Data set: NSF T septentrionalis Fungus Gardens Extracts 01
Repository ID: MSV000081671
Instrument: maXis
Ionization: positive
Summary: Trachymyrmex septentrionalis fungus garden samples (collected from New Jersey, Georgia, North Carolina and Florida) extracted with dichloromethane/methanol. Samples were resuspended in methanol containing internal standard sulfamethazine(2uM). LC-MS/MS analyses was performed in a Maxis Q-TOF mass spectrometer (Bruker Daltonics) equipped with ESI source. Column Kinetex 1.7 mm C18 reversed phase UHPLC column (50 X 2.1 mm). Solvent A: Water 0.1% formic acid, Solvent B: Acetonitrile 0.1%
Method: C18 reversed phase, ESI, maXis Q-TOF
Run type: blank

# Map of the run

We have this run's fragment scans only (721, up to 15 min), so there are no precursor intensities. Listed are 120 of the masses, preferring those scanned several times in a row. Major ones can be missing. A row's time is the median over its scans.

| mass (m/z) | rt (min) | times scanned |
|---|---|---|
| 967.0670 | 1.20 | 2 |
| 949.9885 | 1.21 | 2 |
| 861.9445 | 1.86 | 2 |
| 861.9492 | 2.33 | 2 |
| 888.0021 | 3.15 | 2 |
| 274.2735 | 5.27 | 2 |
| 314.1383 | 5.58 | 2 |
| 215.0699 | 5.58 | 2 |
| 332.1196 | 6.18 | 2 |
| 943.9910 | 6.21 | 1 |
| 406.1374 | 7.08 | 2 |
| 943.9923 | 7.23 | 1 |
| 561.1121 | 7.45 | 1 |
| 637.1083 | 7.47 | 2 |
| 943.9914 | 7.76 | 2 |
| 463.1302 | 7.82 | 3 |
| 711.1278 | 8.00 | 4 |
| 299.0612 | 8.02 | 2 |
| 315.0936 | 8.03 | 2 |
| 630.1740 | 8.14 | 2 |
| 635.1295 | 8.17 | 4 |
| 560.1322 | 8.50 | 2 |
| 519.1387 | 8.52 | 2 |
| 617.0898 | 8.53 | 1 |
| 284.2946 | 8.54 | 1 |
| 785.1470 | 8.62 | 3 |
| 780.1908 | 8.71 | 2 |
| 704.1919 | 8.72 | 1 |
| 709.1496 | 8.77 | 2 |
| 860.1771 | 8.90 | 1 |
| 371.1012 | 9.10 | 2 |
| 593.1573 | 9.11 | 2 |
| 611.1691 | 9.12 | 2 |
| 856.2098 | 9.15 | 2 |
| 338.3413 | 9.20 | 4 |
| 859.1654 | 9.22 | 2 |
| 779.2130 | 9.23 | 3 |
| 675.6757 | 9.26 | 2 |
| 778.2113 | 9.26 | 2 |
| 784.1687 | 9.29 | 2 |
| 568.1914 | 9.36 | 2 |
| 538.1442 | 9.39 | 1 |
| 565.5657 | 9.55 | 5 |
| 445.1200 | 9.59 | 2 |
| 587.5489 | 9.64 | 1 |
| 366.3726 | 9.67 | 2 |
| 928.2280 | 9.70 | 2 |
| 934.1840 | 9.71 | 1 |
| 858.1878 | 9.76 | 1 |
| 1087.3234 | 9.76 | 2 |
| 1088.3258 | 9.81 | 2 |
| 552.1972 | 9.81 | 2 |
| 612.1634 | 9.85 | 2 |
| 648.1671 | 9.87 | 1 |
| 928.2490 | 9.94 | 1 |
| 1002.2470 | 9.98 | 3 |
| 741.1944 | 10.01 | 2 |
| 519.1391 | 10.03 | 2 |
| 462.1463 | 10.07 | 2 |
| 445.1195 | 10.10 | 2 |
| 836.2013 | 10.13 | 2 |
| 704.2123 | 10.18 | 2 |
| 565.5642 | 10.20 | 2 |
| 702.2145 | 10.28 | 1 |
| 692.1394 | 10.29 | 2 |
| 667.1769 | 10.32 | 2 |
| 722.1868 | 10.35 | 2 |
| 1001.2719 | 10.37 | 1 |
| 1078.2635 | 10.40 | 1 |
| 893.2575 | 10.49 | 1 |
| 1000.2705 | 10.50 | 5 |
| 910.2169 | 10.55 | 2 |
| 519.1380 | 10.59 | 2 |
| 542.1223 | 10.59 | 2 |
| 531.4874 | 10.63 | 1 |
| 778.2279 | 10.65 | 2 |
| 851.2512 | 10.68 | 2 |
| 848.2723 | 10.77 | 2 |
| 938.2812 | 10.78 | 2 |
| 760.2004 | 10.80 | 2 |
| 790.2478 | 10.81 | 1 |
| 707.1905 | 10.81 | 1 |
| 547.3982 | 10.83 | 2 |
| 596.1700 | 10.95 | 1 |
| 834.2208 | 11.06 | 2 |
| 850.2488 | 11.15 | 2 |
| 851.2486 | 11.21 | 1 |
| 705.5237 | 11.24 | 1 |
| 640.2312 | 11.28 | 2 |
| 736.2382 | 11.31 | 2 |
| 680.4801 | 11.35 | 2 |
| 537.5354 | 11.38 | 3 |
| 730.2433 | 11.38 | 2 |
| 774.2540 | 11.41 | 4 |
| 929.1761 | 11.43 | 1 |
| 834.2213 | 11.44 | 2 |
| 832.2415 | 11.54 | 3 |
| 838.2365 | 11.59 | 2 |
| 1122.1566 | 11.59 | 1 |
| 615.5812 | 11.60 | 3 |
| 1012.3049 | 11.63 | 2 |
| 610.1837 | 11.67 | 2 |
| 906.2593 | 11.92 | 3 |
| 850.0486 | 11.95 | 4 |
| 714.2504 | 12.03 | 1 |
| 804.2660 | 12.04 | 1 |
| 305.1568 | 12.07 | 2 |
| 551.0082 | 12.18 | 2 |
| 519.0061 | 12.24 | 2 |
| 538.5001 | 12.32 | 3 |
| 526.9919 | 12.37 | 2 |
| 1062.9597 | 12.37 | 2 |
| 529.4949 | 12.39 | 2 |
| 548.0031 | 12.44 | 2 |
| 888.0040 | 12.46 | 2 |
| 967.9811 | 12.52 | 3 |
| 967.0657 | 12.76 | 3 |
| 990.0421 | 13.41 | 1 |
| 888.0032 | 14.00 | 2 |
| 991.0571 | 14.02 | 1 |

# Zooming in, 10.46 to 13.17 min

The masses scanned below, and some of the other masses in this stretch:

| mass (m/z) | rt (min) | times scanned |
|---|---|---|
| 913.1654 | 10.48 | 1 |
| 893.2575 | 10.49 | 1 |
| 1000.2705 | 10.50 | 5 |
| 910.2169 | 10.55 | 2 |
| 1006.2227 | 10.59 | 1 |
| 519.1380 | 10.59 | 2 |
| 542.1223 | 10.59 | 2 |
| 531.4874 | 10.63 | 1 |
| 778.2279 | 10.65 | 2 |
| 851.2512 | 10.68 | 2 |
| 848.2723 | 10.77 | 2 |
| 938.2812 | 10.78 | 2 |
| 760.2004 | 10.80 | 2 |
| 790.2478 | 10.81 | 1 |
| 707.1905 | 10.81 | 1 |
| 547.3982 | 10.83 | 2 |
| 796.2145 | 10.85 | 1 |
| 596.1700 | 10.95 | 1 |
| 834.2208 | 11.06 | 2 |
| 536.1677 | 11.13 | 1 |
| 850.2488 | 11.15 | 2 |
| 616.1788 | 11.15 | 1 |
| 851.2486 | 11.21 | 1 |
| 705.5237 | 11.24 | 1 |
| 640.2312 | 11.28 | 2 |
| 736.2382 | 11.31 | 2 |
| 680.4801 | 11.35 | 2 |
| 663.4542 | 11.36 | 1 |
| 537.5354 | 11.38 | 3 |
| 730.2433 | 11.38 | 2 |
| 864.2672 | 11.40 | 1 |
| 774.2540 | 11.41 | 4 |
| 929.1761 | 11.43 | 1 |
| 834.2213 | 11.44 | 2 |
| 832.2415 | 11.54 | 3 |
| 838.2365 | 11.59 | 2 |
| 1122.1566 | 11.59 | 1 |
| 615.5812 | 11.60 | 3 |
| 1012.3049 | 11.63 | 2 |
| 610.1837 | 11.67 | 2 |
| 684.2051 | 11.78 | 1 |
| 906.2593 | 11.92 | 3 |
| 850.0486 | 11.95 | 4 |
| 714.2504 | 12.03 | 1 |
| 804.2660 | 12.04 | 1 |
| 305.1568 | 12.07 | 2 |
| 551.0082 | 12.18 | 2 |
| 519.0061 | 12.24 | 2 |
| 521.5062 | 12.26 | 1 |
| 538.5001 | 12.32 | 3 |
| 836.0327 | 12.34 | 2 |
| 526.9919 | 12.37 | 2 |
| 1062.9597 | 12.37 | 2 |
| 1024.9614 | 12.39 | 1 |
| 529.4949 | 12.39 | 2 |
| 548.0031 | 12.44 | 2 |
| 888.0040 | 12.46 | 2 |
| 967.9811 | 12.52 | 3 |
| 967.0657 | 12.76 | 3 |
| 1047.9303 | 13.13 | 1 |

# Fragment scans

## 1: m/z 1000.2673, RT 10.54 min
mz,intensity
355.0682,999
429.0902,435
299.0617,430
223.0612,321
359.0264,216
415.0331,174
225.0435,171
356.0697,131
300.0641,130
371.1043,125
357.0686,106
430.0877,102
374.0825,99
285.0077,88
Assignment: Likely siloxane background ion.

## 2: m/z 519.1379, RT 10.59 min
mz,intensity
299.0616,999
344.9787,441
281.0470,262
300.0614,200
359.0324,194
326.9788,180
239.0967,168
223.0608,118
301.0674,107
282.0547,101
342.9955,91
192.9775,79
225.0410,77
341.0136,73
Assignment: Likely siloxane background ion. This scan alone may not settle the call.

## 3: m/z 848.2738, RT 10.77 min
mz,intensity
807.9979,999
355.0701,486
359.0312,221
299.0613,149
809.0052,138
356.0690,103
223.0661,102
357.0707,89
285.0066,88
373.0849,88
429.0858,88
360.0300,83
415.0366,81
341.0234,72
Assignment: Likely siloxane background ion.

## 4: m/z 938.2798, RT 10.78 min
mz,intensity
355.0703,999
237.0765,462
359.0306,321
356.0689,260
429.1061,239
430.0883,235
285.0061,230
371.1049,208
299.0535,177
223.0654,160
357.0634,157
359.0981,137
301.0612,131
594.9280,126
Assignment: Likely siloxane background ion. This scan alone may not settle the call.

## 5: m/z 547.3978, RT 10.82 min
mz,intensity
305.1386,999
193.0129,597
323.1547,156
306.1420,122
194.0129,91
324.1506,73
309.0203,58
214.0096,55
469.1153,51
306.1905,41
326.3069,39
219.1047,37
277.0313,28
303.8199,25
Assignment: Tentatively Tris(2-ethylhexyl)trimellitate, CCCCC(CC)COC(=O)c1ccc(C(=O)OCC(CC)CCCC)c(C(=O)OCC(CC)CCCC)c1 or a related isomer (C33H54O6, [M+H]+). This scan alone may not settle the call.
Peak assignments:
  305.1386: C17H21O5+
  193.0129: C9H5O5+

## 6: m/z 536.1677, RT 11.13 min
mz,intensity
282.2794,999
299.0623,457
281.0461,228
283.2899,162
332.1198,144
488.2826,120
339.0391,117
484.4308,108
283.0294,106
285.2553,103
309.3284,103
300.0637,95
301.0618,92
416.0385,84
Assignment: Likely siloxane background ion. This scan alone may not settle the call.

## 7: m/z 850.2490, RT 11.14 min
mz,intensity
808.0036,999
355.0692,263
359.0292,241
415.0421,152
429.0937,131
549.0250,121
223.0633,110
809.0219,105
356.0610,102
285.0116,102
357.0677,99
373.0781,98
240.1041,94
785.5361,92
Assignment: Likely siloxane background ion. This scan alone may not settle the call.

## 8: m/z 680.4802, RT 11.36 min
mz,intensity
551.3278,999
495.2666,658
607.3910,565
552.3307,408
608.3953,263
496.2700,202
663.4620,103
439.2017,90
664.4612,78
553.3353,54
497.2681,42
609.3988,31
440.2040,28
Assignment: Likely Tris(2,4-di-tert-butylphenyl)phosphate, CC(C)(C)c1ccc(OP(=O)(Oc2ccc(C(C)(C)C)cc2C(C)(C)C)Oc2ccc(C(C)(C)C)cc2C(C)(C)C)c(C(C)(C)C)c1 (C42H63O4P, [M+NH4]+).
Peak assignments:
  607.3910: C38H56O4P+ loss of C4H11N
  551.3278: C34H48O4P+
  495.2666: C30H40O4P+
  439.2017: C26H32O4P+
Chance of each structure for C42H63O4P [M+NH4]+:
  0.80 Tris(2,4-di-tert-butylphenyl)phosphate, CC(C)(C)c1ccc(OP(=O)(Oc2ccc(C(C)(C)C)cc2C(C)(C)C)Oc2ccc(C(C)(C)C)cc2C(C)(C)C)c(C(C)(C)C)c1
  0.20 something else

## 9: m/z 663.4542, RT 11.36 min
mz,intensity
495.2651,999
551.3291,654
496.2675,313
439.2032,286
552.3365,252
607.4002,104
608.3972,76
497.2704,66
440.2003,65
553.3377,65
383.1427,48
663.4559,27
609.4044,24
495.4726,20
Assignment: Comes out with scan 8, and together they fit one molecule, C42H63O4P, as [M+NH4]+ there and [M+H]+ here. [M+H]+, C42H63O4P, CC(C)(C)c1ccc(OP(=O)(Oc2ccc(C(C)(C)C)cc2C(C)(C)C)Oc2ccc(C(C)(C)C)cc2C(C)(C)C)c(C(C)(C)C)c1, Tris(2,4-di-tert-butylphenyl)phosphate [level 2].
Peak assignments:
  663.4559: precursor
  552.3365: C34H49O4P+•
  551.3291: C34H48O4P+
  495.2651: C30H40O4P+
  439.2032: C26H32O4P+

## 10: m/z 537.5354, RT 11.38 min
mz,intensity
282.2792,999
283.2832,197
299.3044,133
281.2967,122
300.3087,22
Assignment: Tentatively N-[2-(hexadecanoylamino)ethyl]hexadecanamide, CCCCCCCCCCCCCCCC(=O)NCCNC(=O)CCCCCCCCCCCCCCC or a related isomer (C34H68N2O2, [M+H]+).
Peak assignments:
  299.3044: C18H39N2O+
  282.2792: C18H36NO+

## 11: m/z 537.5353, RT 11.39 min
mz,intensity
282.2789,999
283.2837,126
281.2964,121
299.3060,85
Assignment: Tentatively N-[2-(hexadecanoylamino)ethyl]hexadecanamide, CCCCCCCCCCCCCCCC(=O)NCCNC(=O)CCCCCCCCCCCCCCC or a related isomer (C34H68N2O2, [M+H]+). Class: Fatty Acyls.
Peak assignments:
  299.3060: C18H39N2O+
  282.2789: C18H36NO+

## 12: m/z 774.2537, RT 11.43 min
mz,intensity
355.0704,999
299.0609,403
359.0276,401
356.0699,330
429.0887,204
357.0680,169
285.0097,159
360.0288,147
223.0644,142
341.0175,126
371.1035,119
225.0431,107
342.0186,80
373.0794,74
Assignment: Likely siloxane background ion.

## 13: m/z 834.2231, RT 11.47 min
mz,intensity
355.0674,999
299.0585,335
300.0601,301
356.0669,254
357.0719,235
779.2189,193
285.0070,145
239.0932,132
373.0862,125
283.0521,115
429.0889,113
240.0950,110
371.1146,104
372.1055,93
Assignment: Likely siloxane background ion. This scan alone may not settle the call.

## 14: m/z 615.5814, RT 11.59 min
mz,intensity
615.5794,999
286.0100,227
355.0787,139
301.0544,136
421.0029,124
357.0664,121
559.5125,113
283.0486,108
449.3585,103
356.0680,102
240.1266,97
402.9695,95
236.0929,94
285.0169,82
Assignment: Best ion formula, uncertain: C38H76N2NaO2+. Another ion of the same compound would help confirm this.

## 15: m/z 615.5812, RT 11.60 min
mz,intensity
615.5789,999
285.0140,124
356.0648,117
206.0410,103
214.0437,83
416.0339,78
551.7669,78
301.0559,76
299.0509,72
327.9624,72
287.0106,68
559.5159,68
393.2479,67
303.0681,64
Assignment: Best ion formula, uncertain: C38H76N2NaO2+. Another ion of the same compound would help confirm this.

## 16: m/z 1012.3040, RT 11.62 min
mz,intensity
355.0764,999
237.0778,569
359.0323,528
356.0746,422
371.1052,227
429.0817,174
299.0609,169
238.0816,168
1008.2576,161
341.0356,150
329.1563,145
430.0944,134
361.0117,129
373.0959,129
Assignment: Likely siloxane background ion. This scan alone may not settle the call.

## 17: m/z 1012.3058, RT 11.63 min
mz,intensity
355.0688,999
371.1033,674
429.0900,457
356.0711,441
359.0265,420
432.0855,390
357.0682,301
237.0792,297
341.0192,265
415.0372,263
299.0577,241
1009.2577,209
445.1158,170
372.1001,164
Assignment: Likely siloxane background ion. This scan alone may not settle the call.

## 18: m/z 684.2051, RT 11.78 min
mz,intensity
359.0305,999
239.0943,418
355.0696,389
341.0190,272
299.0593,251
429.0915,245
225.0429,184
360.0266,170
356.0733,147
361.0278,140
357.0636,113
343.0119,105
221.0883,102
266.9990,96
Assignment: Likely siloxane background ion. This scan alone may not settle the call.

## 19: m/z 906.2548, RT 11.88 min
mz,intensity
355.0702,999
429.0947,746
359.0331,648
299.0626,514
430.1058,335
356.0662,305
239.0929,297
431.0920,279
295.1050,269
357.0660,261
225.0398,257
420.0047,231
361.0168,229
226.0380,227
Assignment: Likely siloxane background ion. This scan alone may not settle the call.

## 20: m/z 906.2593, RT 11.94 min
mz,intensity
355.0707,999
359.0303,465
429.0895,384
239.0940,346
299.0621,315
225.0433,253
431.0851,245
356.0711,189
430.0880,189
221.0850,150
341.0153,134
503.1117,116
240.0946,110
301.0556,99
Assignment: Likely siloxane background ion.

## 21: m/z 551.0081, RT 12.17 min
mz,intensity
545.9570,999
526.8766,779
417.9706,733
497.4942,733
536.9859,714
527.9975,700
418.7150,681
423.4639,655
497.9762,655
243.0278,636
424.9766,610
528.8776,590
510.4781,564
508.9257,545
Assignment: Likely inorganic or metal-containing ion.

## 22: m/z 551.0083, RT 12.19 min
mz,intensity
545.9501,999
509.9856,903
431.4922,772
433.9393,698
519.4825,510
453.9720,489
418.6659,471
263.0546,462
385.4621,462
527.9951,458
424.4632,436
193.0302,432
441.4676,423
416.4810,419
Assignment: Likely inorganic or metal-containing ion.

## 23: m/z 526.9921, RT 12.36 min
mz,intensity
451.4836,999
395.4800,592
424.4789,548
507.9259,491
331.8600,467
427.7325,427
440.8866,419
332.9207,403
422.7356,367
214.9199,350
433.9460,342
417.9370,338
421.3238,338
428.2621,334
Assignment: Likely inorganic or metal-containing ion.

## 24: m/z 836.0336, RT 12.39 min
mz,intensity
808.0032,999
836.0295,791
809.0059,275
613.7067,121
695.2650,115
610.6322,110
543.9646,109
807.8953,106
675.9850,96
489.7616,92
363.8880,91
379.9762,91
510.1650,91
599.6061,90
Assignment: Best ion formula, uncertain: C30H27N3NaO18S3+.
Peak assignments:
  836.0295: precursor
  808.0032: C28H23N3NaO18S3+ loss of C2H4
  363.8880: C3H3NNaO14S2+

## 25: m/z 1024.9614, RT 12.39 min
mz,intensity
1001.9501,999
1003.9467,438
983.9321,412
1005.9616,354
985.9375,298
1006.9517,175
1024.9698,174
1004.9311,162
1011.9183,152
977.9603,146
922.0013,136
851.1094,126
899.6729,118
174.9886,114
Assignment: Best ion formula, uncertain: C67H126NO5+. Some main peaks are unassigned, so the spectrum may be mixed.

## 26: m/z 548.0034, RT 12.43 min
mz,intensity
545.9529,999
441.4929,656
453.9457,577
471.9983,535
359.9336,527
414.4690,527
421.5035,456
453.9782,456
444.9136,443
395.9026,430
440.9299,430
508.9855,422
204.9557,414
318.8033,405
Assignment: Likely inorganic or metal-containing ion.

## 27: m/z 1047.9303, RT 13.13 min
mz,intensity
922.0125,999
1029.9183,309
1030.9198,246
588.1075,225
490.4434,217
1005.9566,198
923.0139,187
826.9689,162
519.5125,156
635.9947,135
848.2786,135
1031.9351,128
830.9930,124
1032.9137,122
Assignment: Best ion formula, uncertain: C69H123O6+. Some main peaks are unassigned, so the spectrum may be mixed.

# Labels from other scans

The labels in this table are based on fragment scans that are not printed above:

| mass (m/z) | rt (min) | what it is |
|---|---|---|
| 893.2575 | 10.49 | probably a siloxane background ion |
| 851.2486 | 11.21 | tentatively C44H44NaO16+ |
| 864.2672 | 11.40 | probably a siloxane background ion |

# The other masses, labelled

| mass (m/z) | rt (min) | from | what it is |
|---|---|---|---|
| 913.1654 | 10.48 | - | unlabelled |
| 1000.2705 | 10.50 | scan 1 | probably a siloxane background ion |
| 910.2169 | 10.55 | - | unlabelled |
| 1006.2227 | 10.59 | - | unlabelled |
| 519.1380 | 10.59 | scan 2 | probably a siloxane background ion |
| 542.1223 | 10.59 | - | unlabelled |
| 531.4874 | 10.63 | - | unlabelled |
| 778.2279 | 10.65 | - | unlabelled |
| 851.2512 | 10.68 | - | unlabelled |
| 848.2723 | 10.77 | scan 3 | probably a siloxane background ion |
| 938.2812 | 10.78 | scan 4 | probably a siloxane background ion |
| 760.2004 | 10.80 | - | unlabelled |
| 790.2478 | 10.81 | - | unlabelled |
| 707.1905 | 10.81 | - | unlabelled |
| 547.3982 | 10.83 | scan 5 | tentatively Tris(2-ethylhexyl)trimellitate or an isomer, C33H54O6 [M+H]+, usually a lab contaminant |
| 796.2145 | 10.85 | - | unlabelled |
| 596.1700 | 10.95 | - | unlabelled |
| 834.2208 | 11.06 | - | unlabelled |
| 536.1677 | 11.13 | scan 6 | probably a siloxane background ion |
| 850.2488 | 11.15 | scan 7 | probably a siloxane background ion |
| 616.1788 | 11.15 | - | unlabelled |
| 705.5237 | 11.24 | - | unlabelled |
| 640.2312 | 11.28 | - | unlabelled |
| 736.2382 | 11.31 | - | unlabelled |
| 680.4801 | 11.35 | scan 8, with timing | probably [M+NH4]+ of the molecule that gives 663.4542 (putatively Tris(2,4-di-tert-butylphenyl)phosphate), usually a lab contaminant |
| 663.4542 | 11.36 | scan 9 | putatively Tris(2,4-di-tert-butylphenyl)phosphate, C42H63O4P [M+H]+, usually a lab contaminant |
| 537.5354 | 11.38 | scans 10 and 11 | tentatively N-[2-(hexadecanoylamino)ethyl]hexadecanamide or an isomer, C34H68N2O2 [M+H]+, usually a lab contaminant |
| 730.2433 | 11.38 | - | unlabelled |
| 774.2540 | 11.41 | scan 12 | probably a siloxane background ion |
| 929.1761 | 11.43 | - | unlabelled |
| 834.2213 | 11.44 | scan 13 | probably a siloxane background ion |
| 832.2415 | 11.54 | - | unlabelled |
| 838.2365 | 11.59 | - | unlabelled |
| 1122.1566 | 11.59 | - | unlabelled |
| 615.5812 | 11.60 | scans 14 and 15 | tentatively C38H76N2NaO2+ |
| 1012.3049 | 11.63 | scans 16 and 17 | probably a siloxane background ion |
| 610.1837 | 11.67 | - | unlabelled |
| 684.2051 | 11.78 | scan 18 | probably a siloxane background ion |
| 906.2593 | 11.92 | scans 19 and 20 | probably a siloxane background ion |
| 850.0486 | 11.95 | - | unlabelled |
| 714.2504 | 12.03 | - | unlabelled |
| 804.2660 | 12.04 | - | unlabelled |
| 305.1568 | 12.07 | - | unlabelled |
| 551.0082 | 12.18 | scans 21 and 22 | probably an inorganic or metal-containing ion |
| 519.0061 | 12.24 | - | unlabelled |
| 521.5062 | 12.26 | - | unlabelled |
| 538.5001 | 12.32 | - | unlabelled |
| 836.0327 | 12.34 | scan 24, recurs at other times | tentatively C30H27N3NaO18S3+ (perhaps background, or a peak's tail) |
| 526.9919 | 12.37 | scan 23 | probably an inorganic or metal-containing ion |
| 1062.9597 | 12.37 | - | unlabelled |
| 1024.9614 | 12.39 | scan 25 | tentatively C67H126NO5+ (the spectrum may be mixed) |
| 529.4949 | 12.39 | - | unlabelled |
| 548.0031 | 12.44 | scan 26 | probably an inorganic or metal-containing ion |
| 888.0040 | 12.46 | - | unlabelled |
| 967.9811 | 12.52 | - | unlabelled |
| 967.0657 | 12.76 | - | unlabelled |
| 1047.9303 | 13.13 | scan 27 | tentatively C69H123O6+ (the spectrum may be mixed) |

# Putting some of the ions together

- At 11.36 min, 2 masses probably come from one molecule, putatively Tris(2,4-di-tert-butylphenyl)phosphate (C42H63O4P), usually a lab contaminant: 663.4542 [M+H]+ and 680.4801 [M+NH4]+.